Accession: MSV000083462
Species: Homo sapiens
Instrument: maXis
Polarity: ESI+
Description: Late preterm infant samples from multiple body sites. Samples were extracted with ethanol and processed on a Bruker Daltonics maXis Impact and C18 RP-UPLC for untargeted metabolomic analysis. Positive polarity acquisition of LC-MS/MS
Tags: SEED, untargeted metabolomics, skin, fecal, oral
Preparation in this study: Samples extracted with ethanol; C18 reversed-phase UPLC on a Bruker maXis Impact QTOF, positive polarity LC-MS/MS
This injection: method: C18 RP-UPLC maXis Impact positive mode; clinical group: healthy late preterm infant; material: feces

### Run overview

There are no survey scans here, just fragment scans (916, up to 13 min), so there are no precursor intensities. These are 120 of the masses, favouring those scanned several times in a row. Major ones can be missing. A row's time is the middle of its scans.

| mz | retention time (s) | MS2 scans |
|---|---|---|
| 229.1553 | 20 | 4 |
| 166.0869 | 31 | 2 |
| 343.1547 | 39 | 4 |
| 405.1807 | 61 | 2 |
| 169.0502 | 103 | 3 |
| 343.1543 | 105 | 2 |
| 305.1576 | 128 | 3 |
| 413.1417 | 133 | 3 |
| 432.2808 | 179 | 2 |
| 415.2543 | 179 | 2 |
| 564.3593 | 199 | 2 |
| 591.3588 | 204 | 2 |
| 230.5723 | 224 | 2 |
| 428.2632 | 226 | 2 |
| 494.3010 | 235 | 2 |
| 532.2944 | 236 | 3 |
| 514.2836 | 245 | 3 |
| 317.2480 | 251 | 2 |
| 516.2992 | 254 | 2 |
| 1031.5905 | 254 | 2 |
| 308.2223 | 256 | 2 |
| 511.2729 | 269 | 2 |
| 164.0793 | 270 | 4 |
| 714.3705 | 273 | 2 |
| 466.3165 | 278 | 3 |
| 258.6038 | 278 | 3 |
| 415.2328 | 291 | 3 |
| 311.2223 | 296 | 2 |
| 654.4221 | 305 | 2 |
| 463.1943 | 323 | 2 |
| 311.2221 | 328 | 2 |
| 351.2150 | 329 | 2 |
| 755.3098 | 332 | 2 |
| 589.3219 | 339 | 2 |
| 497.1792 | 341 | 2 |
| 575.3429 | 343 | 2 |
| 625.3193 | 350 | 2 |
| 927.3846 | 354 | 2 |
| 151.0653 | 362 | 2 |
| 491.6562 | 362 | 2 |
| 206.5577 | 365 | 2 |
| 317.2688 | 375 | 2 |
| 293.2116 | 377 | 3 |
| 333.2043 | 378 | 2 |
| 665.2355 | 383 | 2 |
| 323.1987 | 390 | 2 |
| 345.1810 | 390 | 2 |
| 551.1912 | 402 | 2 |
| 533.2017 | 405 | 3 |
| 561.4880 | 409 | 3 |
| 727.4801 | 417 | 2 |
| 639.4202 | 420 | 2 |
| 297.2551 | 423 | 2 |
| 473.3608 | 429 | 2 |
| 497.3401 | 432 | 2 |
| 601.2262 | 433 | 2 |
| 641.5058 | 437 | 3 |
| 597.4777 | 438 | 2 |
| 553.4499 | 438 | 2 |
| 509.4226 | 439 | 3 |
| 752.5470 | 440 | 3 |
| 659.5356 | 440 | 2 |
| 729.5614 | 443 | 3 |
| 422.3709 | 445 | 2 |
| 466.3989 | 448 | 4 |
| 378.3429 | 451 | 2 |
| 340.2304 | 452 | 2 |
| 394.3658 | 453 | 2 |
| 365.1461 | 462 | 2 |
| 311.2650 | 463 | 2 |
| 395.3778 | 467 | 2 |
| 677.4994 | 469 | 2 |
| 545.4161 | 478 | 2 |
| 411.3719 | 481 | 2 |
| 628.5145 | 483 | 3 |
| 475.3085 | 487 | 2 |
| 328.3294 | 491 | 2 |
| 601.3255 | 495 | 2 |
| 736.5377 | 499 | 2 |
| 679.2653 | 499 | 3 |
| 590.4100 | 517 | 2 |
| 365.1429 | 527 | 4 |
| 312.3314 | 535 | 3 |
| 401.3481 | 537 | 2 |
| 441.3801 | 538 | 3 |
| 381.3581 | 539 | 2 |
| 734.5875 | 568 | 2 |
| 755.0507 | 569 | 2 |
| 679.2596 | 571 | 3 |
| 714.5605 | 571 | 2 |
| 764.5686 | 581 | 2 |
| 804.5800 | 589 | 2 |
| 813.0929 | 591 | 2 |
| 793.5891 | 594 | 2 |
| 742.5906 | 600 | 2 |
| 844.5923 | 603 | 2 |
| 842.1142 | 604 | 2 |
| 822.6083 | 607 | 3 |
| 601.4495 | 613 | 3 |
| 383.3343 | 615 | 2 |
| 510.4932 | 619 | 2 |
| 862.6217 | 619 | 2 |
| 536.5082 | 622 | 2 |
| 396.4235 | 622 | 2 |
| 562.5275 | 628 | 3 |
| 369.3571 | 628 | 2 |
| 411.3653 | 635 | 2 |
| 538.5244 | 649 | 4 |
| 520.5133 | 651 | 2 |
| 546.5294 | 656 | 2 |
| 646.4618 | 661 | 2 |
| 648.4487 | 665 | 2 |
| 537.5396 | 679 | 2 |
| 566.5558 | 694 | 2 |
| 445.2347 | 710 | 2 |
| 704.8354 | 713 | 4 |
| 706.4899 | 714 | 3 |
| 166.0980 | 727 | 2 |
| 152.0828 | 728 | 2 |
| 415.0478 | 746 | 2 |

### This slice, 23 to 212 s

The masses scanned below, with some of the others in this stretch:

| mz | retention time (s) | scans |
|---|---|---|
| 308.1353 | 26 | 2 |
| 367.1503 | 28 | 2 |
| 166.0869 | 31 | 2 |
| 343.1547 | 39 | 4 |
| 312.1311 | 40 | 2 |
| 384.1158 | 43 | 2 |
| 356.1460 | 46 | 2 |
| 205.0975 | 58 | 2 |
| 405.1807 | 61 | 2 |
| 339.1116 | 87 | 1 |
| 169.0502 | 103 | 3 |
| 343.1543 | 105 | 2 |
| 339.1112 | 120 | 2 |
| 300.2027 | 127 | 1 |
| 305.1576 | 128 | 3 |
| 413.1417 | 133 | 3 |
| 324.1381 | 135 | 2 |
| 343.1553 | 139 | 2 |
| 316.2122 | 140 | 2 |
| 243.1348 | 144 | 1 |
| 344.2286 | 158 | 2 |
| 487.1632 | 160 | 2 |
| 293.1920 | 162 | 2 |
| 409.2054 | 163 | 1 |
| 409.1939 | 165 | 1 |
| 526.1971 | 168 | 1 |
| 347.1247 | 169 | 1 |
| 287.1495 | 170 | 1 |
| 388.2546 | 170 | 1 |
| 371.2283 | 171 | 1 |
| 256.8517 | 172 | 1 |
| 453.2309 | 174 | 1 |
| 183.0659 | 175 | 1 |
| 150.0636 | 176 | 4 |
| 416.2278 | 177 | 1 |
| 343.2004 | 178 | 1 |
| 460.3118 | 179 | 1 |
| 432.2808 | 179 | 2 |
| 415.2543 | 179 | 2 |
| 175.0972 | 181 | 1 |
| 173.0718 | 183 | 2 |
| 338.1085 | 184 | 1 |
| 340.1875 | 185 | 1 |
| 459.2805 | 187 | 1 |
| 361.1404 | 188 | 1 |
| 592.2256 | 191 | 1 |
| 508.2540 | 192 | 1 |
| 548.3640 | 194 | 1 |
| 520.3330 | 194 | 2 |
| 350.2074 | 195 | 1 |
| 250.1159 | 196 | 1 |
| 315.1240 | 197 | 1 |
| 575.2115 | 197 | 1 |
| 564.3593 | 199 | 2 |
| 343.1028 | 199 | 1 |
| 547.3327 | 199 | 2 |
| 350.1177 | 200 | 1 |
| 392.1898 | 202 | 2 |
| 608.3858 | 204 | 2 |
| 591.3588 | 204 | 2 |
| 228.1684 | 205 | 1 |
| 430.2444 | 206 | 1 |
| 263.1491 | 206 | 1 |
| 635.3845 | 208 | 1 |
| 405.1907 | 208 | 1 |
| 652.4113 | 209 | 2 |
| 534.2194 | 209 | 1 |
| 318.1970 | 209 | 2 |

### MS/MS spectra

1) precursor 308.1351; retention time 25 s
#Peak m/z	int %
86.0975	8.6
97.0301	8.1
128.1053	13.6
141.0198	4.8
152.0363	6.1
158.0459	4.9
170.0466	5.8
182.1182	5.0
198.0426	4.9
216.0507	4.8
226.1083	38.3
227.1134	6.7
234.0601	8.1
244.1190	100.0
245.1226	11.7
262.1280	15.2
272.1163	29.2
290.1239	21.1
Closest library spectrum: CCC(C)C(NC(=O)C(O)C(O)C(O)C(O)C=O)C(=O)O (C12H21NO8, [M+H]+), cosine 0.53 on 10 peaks; too weak to name it. Ranked ion formulas (unconfirmed): C12H22NO8+ 0.75. The first would be C12H21NO8 as [M+H]+. Under C12H22NO8+: peaks explained: 290.1239 C12H20NO7+, 244.1190 C11H18NO5+, 226.1083 C11H16NO4+, 182.1182 C10H16NO2+, 158.0459 C6H8NO4+, 141.0198 C6H5O4+, 86.0975 C5H12N+. Precursor loses CH2O2 + H2O to 244.1190.

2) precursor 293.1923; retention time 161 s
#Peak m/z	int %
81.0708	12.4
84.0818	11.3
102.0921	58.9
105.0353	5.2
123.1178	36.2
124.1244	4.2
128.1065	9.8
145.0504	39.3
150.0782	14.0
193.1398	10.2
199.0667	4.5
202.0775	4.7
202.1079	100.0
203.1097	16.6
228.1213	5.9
Low-mass fragments fit 123.1178 C9H15+, 84.0818 C5H10N+, 81.0708 C6H9+.

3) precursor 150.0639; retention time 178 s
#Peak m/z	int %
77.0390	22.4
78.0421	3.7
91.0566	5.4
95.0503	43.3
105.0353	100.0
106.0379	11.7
Unassigned.

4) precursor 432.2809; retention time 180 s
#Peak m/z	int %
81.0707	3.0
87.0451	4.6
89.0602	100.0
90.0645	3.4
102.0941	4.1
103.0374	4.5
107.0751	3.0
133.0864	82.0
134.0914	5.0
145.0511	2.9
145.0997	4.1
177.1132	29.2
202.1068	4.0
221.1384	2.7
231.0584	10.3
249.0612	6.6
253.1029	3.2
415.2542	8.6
Likely Nonaethylene glycol, OCCOCCOCCOCCOCCOCCOCCOCCOCCO (C18H38O10, [M+NH4]+). Likely class: Organooxygen compounds.
Fragment ions: 87.0451 C4H7O2+; 89.0602 C4H9O2+; 133.0864 C6H13O3+; 177.1132 C8H17O4+; 415.2542 C18H39O10+ (loss of NH3)
Structure candidates for C18H38O10 [M+NH4]+, most likely first: Nonaethylene glycol, OCCOCCOCCOCCOCCOCCOCCOCCOCCO, p=0.85; not listed, p=0.15

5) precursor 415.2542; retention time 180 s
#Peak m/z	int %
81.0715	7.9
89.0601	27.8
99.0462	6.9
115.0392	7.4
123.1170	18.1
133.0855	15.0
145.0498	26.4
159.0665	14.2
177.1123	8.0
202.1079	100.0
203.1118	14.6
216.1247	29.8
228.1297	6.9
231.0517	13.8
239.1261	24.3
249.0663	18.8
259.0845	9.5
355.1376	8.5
Comes out with scan 4, and the two masses fit one molecule, C18H38O10, as [M+NH4]+ there and [M+H]+ here. The ion is then C18H39O10+.

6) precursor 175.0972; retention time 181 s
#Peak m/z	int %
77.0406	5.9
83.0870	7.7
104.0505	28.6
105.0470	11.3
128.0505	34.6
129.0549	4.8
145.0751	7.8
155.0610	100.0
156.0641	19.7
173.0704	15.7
Best ion formula, uncertain: C8H15O4+. Possibly formed in the source. Some main peaks are unassigned, so the spectrum may be mixed.

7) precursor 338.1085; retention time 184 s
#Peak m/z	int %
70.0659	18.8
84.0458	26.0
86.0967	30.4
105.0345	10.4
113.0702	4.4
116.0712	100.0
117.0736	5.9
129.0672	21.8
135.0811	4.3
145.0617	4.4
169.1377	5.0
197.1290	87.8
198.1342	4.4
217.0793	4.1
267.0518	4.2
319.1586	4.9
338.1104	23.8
Low-mass fragments fit 116.0712 C5H10NO2+, 86.0967 C5H12N+, 70.0659 C4H8N+.

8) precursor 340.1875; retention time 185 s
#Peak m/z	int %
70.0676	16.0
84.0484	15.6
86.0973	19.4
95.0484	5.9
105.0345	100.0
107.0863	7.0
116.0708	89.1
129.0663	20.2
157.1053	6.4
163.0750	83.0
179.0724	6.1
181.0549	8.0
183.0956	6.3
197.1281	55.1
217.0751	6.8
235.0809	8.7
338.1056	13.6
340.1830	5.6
Ion C16H26N3O5+, likely [M+H]+ of C16H25N3O5; structure open.
Fragment ions: 86.0973 C5H12N+; 105.0345 C7H5O+; 107.0863 C8H11+; 116.0708 C5H10NO2+; 129.0663 C5H9N2O2+; 163.0750 C8H9N3O+•
Structure candidates for C16H25N3O5 [M+H]+, most likely first: CCC(C)C(NC(=O)C1CCC(=O)N1)C(=O)N1CCCC1C(=O)O, p=0.33; CC(C)CC(NC(=O)C1CCC(=O)N1)C(=O)N1CCCC1C(=O)O, p=0.09; not listed, p=0.58

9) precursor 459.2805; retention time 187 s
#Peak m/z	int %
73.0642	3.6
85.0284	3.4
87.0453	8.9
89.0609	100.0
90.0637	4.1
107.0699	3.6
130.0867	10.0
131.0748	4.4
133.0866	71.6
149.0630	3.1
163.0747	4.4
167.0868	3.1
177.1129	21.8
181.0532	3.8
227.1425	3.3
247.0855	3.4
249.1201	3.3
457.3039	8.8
Likely decaethylene glycol, OCCOCCOCCOCCOCCOCCOCCOCCOCCOCCO (C20H42O11, [M+H]+). Likely class: Organooxygen compounds.
Fragment ions: 87.0453 C4H7O2+; 89.0609 C4H9O2+; 133.0866 C6H13O3+; 177.1129 C8H17O4+
Structure candidates for C20H42O11 [M+H]+, most likely first: decaethylene glycol, OCCOCCOCCOCCOCCOCCOCCOCCOCCOCCO, p=0.89; not listed, p=0.11

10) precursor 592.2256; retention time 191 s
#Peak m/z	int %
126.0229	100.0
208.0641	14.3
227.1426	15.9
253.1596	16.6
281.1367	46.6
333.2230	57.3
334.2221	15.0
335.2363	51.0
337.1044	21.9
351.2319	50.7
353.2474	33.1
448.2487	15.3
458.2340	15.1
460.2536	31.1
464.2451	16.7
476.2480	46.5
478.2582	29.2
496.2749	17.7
Best ion formula, uncertain: C26H42NO10S2+. Likely class: Steroids and steroid derivatives.
Fragment ions: 126.0229 C2H8NO3S+; 208.0641 C7H14NO4S+; 253.1596 C18H21O+; 281.1367 C19H21S+; 333.2230 C24H29O+; 351.2319 C24H31O2+; 353.2474 C24H33O2+; 458.2340 C23H38O7S+•; 460.2536 C22H38NO9+ (loss of C4H4OS2); 476.2480 C23H40O8S+•; 478.2582 C26H38O8+•; 496.2749 C26H42NO6S+ (loss of O4S)

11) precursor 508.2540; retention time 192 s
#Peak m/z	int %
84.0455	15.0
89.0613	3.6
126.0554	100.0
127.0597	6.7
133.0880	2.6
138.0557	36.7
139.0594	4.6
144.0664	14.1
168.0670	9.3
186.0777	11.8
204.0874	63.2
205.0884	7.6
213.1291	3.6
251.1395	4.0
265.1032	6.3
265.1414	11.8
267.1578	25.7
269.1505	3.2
Best ion formula, uncertain: C26H38NO9+.
Fragment ions: 84.0455 C4H6NO+; 126.0554 C6H8NO2+; 138.0557 C7H8NO2+; 144.0664 C6H10NO3+; 168.0670 C8H10NO3+; 186.0777 C8H12NO4+; 204.0874 C8H14NO5+; 265.1032 C21H13+
Structure candidates for C26H37NO9 [M+H]+, most likely first: CC(=O)NC1C(OC2C(O)C(O)C3(C)CCC4c5ccc(O)cc5CCC4C23)OC(CO)C(O)C1O, p=0.27; CC(=O)NC1C(OC2C(O)C(O)C3C4CCc5cc(O)ccc5C4CCC23C)OC(CO)C(O)C1O (in silico), p=0.04; CC(=O)NC1C(OC2C(O)C3C4CCc5cc(O)ccc5C4CCC3(C)C2O)OC(CO)C(O)C1O (in silico), p=0.03; not listed, p=0.66

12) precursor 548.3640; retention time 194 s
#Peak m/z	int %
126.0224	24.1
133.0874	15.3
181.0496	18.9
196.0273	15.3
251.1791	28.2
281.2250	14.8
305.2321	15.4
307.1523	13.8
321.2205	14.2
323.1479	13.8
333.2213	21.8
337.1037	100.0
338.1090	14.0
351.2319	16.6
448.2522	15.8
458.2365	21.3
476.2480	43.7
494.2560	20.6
The ion is C24H54NO12+. This scan alone may not settle the call. Some main peaks are unassigned, so the spectrum may be mixed.

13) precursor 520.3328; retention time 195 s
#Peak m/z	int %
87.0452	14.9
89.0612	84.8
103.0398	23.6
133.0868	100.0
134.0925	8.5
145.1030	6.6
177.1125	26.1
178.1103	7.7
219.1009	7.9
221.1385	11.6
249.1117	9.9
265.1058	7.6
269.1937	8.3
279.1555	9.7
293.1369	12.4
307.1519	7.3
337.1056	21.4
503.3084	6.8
Likely undecaethylene glycol, OCCOCCOCCOCCOCCOCCOCCOCCOCCOCCOCCO (C22H46O12, [M+NH4]+). This scan alone may not settle the call.
Fragment ions: 87.0452 C4H7O2+; 103.0398 C4H7O3+; 133.0868 C6H13O3+; 177.1125 C8H17O4+; 221.1385 C10H21O5+; 503.3084 C22H47O12+ (loss of NH3)
Structure candidates for C22H46O12 [M+NH4]+, most likely first: undecaethylene glycol, OCCOCCOCCOCCOCCOCCOCCOCCOCCOCCOCCO, p=0.77; CCOC(O)COCCOCCOCCOCCOCCOCCOCCOCCOCCO, p=0.06; not listed, p=0.17

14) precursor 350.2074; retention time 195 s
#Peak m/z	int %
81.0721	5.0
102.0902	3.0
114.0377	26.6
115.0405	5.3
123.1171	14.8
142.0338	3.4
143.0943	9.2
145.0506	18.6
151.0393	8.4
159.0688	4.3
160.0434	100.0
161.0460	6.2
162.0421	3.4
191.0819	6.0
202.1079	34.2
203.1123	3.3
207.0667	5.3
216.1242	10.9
Best ion formula, uncertain: C18H28N3O4+. Some main peaks are unassigned, so the spectrum may be mixed.

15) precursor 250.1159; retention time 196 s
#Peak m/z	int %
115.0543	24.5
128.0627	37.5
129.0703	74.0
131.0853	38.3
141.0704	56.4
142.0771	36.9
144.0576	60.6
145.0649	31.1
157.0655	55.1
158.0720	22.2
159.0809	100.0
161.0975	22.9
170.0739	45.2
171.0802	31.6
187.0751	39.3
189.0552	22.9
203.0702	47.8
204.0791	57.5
The ion is C14H17O4+. What was isolated is the M+1 isotope of that ion.

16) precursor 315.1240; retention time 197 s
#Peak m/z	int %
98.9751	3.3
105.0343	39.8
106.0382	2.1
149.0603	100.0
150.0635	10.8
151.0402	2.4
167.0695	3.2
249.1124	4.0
Tentatively Diethylene glycol dibenzoate, O=C(OCCOCCOC(=O)c1ccccc1)c1ccccc1 (C18H18O5, [M+H]+).
Fragment ions: 105.0343 C7H5O+; 149.0603 C9H9O2+ (loss of C9H10O3)
Structure candidates for C18H18O5 [M+H]+, most likely first: Diethylene glycol dibenzoate, O=C(OCCOCCOC(=O)c1ccccc1)c1ccccc1, p=0.55; not listed, p=0.45

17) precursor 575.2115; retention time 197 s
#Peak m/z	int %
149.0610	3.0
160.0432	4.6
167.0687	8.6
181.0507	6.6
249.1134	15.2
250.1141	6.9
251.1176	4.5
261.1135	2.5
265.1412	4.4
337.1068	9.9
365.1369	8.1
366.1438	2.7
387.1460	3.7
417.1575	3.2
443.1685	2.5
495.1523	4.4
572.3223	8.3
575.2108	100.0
Tentatively Lyoniside, COc1cc(C2c3c(cc(OC)c(O)c3OC)CC(CO)C2COC2OCC(O)C(O)C2O)cc(OC)c1O or a related isomer (C27H36O12, [M+Na]+).
Fragment ions: 149.0610 C9H9O2+; 167.0687 C7H12NaO3+; 181.0507 C9H9O4+; 249.1134 C14H17O4+; 261.1135 C15H17O4+; 265.1412 C13H22NaO4+; 337.1068 C18H18NaO5+; 365.1369 C20H22NaO5+; 366.1438 C20H23NaO5+•; 387.1460 C21H23O7+ (loss of C6H13NaO5); 417.1575 C22H25O8+ (loss of C5H11NaO4); 443.1685 C22H28NaO8+ (loss of C5H8O4); 495.1523 C23H27O12+ (loss of C4H9Na); 575.2108 C27H36NaO12+ (precursor)

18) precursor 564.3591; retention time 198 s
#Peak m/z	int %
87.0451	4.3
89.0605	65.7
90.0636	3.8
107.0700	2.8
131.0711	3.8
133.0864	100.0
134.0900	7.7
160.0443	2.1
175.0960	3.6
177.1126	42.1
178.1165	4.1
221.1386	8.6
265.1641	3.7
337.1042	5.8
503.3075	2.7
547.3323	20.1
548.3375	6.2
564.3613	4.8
Putatively dodecaethylene glycol (C24H50O13, [M+NH4]+): OCCOCCOCCOCCOCCOCCOCCOCCOCCOCCOCCOCCO. Compound class: Organic oxygen compounds > Organooxygen compounds.
Fragment ions: 87.0451 C4H7O2+; 89.0605 C4H9O2+; 131.0711 C6H11O3+; 133.0864 C6H13O3+; 177.1126 C8H17O4+; 221.1386 C10H21O5+; 265.1641 C12H25O6+; 503.3075 C22H47O12+ (loss of C2H7NO); 547.3323 C24H51O13+ (loss of NH3); 564.3613 C24H54NO13+ (precursor)

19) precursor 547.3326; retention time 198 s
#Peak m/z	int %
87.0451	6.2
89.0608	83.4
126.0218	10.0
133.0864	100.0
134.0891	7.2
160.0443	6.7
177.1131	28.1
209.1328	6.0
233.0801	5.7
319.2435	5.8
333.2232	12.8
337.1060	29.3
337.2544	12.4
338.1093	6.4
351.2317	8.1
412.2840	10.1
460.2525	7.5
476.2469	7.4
Appears at about the same time as scan 18, and the two masses fit one molecule, C24H50O13, as [M+NH4]+ there and [M+H]+ here. Likely dodecaethylene glycol, OCCOCCOCCOCCOCCOCCOCCOCCOCCOCCOCCOCCO (C24H50O13, [M+H]+). Likely class: Organooxygen compounds.
Fragment ions: 87.0451 C4H7O2+; 89.0608 C4H9O2+; 133.0864 C6H13O3+; 177.1131 C8H17O4+; 209.1328 C16H17+; 412.2840 C23H40O6+•
Structure candidates for C24H50O13 [M+H]+, most likely first: dodecaethylene glycol, OCCOCCOCCOCCOCCOCCOCCOCCOCCOCCOCCOCCO, p=0.74; not listed, p=0.26

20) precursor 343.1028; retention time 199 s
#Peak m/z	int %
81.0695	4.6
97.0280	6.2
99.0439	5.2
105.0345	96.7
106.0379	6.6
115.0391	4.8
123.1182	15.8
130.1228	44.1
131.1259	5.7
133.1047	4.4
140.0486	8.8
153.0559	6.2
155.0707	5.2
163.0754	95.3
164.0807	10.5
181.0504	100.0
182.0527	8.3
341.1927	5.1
Tentatively COc1cc(C(=O)OCC2OC(O)C(O)C(O)C2O)cc(OC)c1O or a related isomer (C15H20O10, [M+H-H2O]+).
Fragment ions: 81.0695 C6H9+; 97.0280 C5H5O2+; 99.0439 C5H7O2+; 105.0345 C7H5O+; 115.0391 C5H7O3+; 123.1182 C9H15+; 153.0559 C8H9O3+ (loss of C7H10O6); 155.0707 C8H11O3+ (loss of C7H8O6); 163.0754 C10H11O2+ (loss of C5H8O7); 181.0504 C9H9O4+ (loss of C6H10O5)
Structure candidates for C15H20O10 [M+H-H2O]+, most likely first: COc1cc(C(=O)OCC2OC(O)C(O)C(O)C2O)cc(OC)c1O, p=0.42; Benzoic acid + 1O, 2MeO, O-Hex, COc1cc(C(=O)OC2OC(CO)C(O)C(O)C2O)cc(OC)c1O, p=0.08; COc1cc(C(=O)OC2C(O)OC(CO)C(O)C2O)cc(OC)c1O, p=0.03; COc1cc(C(=O)OC2C(O)C(O)OC(CO)C2O)cc(OC)c1O (in silico), p=0.03; not listed, p=0.44

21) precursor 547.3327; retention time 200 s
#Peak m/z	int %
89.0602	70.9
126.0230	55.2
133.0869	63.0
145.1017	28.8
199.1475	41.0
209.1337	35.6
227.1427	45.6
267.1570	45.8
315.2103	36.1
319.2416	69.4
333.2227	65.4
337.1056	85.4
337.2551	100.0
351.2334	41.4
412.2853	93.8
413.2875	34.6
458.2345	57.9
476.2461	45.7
Appears at about the same time as scan 18, and together they fit one molecule, C24H50O13, as [M+NH4]+ there and [M+H]+ here. The ion is then C24H51O13+.

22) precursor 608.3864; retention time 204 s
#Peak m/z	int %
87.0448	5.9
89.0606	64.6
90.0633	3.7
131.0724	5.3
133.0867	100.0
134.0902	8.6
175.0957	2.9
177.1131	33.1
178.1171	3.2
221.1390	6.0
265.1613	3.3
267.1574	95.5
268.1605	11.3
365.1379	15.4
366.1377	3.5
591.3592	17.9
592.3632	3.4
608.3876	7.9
Likely HO-PEG13-OH, OCCOCCOCCOCCOCCOCCOCCOCCOCCOCCOCCOCCOCCO (C26H54O14, [M+NH4]+). Likely class: Organooxygen compounds.
Fragment ions: 87.0448 C4H7O2+; 89.0606 C4H9O2+; 133.0867 C6H13O3+; 177.1131 C8H17O4+; 221.1390 C10H21O5+; 591.3592 C26H55O14+ (loss of NH3); 608.3876 C26H58NO14+ (precursor)
Structure candidates for C26H54O14 [M+NH4]+, most likely first: HO-PEG13-OH, OCCOCCOCCOCCOCCOCCOCCOCCOCCOCCOCCOCCOCCO, p=0.72; not listed, p=0.28

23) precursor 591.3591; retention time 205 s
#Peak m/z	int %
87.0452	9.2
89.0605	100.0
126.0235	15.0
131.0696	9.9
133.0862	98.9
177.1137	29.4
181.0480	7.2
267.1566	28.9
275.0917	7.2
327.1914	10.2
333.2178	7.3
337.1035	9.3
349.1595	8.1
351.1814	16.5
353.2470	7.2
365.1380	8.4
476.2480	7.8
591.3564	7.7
Appears at about the same time as scan 22, and the two masses fit one molecule, C26H54O14, as [M+NH4]+ there and [M+H]+ here. Likely HO-PEG13-OH, OCCOCCOCCOCCOCCOCCOCCOCCOCCOCCOCCOCCOCCO (C26H54O14, [M+H]+). Likely class: Organooxygen compounds.
Fragment ions: 87.0452 C4H7O2+; 89.0605 C4H9O2+; 133.0862 C6H13O3+; 177.1137 C8H17O4+; 275.0917 C15H15O5+; 591.3564 C26H55O14+ (precursor)
Structure candidates for C26H54O14 [M+H]+, most likely first: HO-PEG13-OH, OCCOCCOCCOCCOCCOCCOCCOCCOCCOCCOCCOCCOCCO, p=0.73; not listed, p=0.27

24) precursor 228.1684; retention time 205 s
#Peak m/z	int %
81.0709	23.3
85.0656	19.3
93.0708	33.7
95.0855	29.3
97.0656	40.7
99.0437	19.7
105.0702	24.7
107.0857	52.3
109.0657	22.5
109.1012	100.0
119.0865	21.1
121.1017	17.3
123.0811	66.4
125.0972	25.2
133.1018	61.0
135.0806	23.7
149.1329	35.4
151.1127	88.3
Ion C13H23O3+, likely [M+H]+ of C13H22O3; structure open. What was isolated is the M+1 isotope of that ion.

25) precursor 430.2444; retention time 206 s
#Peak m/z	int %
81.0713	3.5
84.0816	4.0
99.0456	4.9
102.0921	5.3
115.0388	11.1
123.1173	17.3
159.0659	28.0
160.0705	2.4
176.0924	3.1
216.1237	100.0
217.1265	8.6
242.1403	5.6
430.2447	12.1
Likely COC(=O)CCC(=O)OCCN1C(C)(C)CC(OC(=O)CCC(=O)OC)CC1(C)C (C21H35NO8, [M+H]+). Likely class: Carboxylic acids and derivatives.
Fragment ions: 84.0816 C5H10N+ tetrahydropyridinium (piperidine type); 102.0921 C5H12NO+; 115.0388 C5H7O3+; 123.1173 C9H15+; 159.0659 C7H11O4+; 216.1237 C10H18NO4+; 242.1403 C12H20NO4+ (loss of C9H16O4); 430.2447 C21H36NO8+ (precursor)
Structure candidates for C21H35NO8 [M+H]+, most likely first: COC(=O)CCC(=O)OCCN1C(C)(C)CC(OC(=O)CCC(=O)OC)CC1(C)C, p=0.78; not listed, p=0.22

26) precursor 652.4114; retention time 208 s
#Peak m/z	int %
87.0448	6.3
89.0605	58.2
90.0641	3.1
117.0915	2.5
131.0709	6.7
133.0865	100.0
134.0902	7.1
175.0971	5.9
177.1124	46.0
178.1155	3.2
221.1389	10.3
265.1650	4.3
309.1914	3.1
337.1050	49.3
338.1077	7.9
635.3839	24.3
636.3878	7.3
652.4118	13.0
Tentatively HO-PEG14-OH, OCCOCCOCCOCCOCCOCCOCCOCCOCCOCCOCCOCCOCCOCCO (C28H58O15, [M+NH4]+). Likely class: Organooxygen compounds.
Fragment ions: 87.0448 C4H7O2+; 89.0605 C4H9O2+; 131.0709 C6H11O3+; 133.0865 C6H13O3+; 175.0971 C8H15O4+; 177.1124 C8H17O4+; 221.1389 C10H21O5+; 265.1650 C12H25O6+; 635.3839 C28H59O15+ (loss of NH3); 652.4118 C28H62NO15+ (precursor)
Structure candidates for C28H58O15 [M+NH4]+, most likely first: HO-PEG14-OH, OCCOCCOCCOCCOCCOCCOCCOCCOCCOCCOCCOCCOCCOCCO, p=0.60; not listed, p=0.40

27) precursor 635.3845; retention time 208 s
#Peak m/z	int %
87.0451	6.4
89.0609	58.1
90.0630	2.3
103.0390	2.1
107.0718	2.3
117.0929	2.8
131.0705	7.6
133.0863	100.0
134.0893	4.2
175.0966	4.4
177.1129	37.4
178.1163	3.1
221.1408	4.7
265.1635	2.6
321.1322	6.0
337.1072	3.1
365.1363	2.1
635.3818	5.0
Comes out with scan 26, and together they fit one molecule, C28H58O15, as [M+NH4]+ there and [M+H]+ here. Likely HO-PEG14-OH, OCCOCCOCCOCCOCCOCCOCCOCCOCCOCCOCCOCCOCCOCCO (C28H58O15, [M+H]+). Likely class: Organooxygen compounds.
Fragment ions: 87.0451 C4H7O2+; 89.0609 C4H9O2+; 131.0705 C6H11O3+; 133.0863 C6H13O3+; 175.0966 C8H15O4+; 177.1129 C8H17O4+; 635.3818 C28H59O15+ (precursor)
Structure candidates for C28H58O15 [M+H]+, most likely first: HO-PEG14-OH, OCCOCCOCCOCCOCCOCCOCCOCCOCCOCCOCCOCCOCCOCCO, p=0.80; not listed, p=0.20

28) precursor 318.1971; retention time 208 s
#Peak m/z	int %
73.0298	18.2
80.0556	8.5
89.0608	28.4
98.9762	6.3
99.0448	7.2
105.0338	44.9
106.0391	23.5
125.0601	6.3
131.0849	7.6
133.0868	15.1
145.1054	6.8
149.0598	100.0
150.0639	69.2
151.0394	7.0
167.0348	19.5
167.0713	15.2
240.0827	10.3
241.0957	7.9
Low-mass fragments fit 99.0448 C5H7O2+, 89.0608 C4H9O2+.

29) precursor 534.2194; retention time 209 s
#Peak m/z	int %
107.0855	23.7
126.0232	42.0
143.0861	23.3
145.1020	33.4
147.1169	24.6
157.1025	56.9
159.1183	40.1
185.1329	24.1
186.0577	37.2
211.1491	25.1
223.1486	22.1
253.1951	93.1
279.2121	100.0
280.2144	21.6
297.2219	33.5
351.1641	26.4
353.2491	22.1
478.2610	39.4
Ranked ion formulas (unconfirmed): C27H38NO6P2+ 0.10. Low-mass fragments fit 159.1183 C12H15+, 157.1025 C12H13+, 147.1169 C11H15+, 145.1020 C11H13+, 143.0861 C11H11+, 107.0855 C8H11+.

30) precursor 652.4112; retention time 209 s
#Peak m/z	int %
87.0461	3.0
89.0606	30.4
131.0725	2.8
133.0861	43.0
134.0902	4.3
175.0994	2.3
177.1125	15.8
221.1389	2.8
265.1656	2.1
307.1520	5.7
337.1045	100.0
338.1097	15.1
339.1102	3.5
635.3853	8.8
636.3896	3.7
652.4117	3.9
Comes out with scan 27, and the two masses fit one molecule, C28H58O15, as [M+H]+ there and [M+NH4]+ here. The ion is then C28H62NO15+.

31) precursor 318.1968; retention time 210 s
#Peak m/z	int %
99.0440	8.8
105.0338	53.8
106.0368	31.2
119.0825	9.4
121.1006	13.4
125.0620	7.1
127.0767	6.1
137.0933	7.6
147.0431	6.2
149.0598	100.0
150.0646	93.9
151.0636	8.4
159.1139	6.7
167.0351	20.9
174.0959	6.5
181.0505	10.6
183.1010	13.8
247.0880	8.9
Low-mass fragments fit 127.0767 C7H11O2+.

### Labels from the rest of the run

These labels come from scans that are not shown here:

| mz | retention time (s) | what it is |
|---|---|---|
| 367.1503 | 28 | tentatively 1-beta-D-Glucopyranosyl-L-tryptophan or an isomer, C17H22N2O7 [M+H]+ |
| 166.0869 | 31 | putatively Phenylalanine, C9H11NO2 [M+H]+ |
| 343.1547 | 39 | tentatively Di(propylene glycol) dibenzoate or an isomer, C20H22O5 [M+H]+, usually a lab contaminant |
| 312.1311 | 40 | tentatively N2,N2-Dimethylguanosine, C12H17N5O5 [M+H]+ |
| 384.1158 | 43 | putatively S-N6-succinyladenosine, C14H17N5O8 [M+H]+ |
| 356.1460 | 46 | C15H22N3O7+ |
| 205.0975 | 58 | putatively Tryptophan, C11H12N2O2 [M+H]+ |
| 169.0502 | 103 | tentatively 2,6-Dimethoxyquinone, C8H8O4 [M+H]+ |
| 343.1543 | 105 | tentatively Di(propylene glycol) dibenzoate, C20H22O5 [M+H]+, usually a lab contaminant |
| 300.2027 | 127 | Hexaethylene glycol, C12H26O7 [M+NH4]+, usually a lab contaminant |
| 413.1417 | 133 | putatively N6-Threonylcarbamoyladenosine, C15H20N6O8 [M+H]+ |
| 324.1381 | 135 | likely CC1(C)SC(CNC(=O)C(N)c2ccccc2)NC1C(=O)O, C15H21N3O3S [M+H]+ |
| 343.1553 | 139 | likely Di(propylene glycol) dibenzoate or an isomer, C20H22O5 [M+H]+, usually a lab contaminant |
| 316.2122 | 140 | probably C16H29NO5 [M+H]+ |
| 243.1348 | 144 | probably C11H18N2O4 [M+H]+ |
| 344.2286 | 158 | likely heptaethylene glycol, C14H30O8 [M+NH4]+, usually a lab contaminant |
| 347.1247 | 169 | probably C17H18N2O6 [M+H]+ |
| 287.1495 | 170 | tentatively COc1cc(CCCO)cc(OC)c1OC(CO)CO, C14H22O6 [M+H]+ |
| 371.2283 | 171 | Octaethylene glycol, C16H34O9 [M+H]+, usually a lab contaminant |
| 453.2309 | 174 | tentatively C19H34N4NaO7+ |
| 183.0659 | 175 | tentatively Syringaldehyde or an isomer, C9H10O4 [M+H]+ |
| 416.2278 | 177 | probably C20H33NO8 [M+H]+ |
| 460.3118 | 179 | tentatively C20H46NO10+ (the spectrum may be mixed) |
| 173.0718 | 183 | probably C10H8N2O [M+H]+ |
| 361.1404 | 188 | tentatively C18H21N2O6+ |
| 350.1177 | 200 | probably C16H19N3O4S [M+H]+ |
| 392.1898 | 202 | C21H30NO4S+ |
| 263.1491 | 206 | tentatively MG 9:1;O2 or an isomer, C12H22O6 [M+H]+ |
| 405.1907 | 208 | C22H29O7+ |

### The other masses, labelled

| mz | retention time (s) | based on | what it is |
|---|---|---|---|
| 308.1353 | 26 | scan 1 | unassigned |
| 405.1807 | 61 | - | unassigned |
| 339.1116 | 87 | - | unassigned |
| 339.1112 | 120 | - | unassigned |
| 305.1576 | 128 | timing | probably [M+Na]+ of the molecule that gives 300.2027 (Hexaethylene glycol), usually a lab contaminant |
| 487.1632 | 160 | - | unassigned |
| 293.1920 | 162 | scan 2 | unassigned |
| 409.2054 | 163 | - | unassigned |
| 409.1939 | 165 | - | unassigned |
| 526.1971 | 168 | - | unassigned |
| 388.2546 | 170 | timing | probably [M+NH4]+ of the molecule that gives 371.2283 (Octaethylene glycol), usually a lab contaminant |
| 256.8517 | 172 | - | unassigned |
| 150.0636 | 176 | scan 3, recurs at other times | unassigned (perhaps background, or a peak's tail) |
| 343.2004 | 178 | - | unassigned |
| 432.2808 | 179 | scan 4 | likely Nonaethylene glycol, C18H38O10 [M+NH4]+, usually a lab contaminant |
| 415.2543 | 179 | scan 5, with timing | probably [M+H]+ of the molecule that gives 432.2808 (likely Nonaethylene glycol), usually a lab contaminant |
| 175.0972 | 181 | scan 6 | tentatively C8H15O4+ (the spectrum may be mixed) |
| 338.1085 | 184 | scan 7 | unassigned |
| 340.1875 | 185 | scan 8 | probably C16H25N3O5 [M+H]+ |
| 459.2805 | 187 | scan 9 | likely decaethylene glycol, C20H42O11 [M+H]+, usually a lab contaminant |
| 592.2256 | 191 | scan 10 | tentatively C26H42NO10S2+ |
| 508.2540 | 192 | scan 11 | tentatively C26H38NO9+ |
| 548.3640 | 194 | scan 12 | probably C24H54NO12+ (the spectrum may be mixed) |
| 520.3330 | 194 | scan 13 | likely undecaethylene glycol, C22H46O12 [M+NH4]+, usually a lab contaminant |
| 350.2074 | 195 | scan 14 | tentatively C18H28N3O4+ (the spectrum may be mixed) |
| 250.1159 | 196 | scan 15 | perhaps an isotope peak of C14H17O4+ |
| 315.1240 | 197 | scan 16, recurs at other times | tentatively Diethylene glycol dibenzoate, C18H18O5 [M+H]+, usually a lab contaminant (perhaps background, or a peak's tail) |
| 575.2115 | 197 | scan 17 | tentatively Lyoniside or an isomer, C27H36O12 [M+Na]+ |
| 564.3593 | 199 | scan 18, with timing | probably [M+NH4]+ of the molecule that gives 547.3327 (likely dodecaethylene glycol), usually a lab contaminant |
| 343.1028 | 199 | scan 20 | tentatively COc1cc(C(=O)OCC2OC(O)C(O)C(O)C2O)cc(OC)c1O or an isomer, C15H20O10 [M+H-H2O]+ |
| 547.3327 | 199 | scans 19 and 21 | likely dodecaethylene glycol, C24H50O13 [M+H]+, usually a lab contaminant |
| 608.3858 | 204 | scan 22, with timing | probably [M+NH4]+ of the molecule that gives 591.3588 (likely HO-PEG13-OH), usually a lab contaminant |
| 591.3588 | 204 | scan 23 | likely HO-PEG13-OH, C26H54O14 [M+H]+, usually a lab contaminant |
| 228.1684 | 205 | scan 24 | perhaps an isotope peak of C13H23O3+ |
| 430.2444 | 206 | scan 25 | likely COC(=O)CCC(=O)OCCN1C(C)(C)CC(OC(=O)CCC(=O)OC)CC1(C)C, C21H35NO8 [M+H]+, usually a lab contaminant |
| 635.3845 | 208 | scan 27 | likely HO-PEG14-OH, C28H58O15 [M+H]+, usually a lab contaminant |
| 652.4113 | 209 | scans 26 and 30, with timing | probably [M+NH4]+ of the molecule that gives 635.3845 (likely HO-PEG14-OH), usually a lab contaminant |
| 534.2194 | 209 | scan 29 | unassigned |
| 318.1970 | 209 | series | probably a PEG-type polymer or detergent, one of a series 44.026 Da apart in neutral mass |

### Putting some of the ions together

- At 127 s, 2 masses probably come from one molecule, Hexaethylene glycol (C12H26O7), usually a lab contaminant: 300.2027 [M+NH4]+ and 305.1576 [M+Na]+.
- At 171 s, 2 masses probably come from one molecule, Octaethylene glycol (C16H34O9), usually a lab contaminant: 371.2283 [M+H]+ and 388.2546 [M+NH4]+.
- At 179 s, 2 masses probably come from one molecule, likely Nonaethylene glycol (C18H38O10), usually a lab contaminant: 432.2808 [M+NH4]+ and 415.2543 [M+H]+.
- At 199 s, 2 masses probably come from one molecule, likely dodecaethylene glycol (C24H50O13), usually a lab contaminant: 547.3327 [M+H]+ and 564.3593 [M+NH4]+.
- At 204 s, 2 masses probably come from one molecule, likely HO-PEG13-OH (C26H54O14), usually a lab contaminant: 591.3588 [M+H]+ and 608.3858 [M+NH4]+.
- At 208 s, 2 masses probably come from one molecule, likely HO-PEG14-OH (C28H58O15), usually a lab contaminant: 635.3845 [M+H]+ and 652.4113 [M+NH4]+.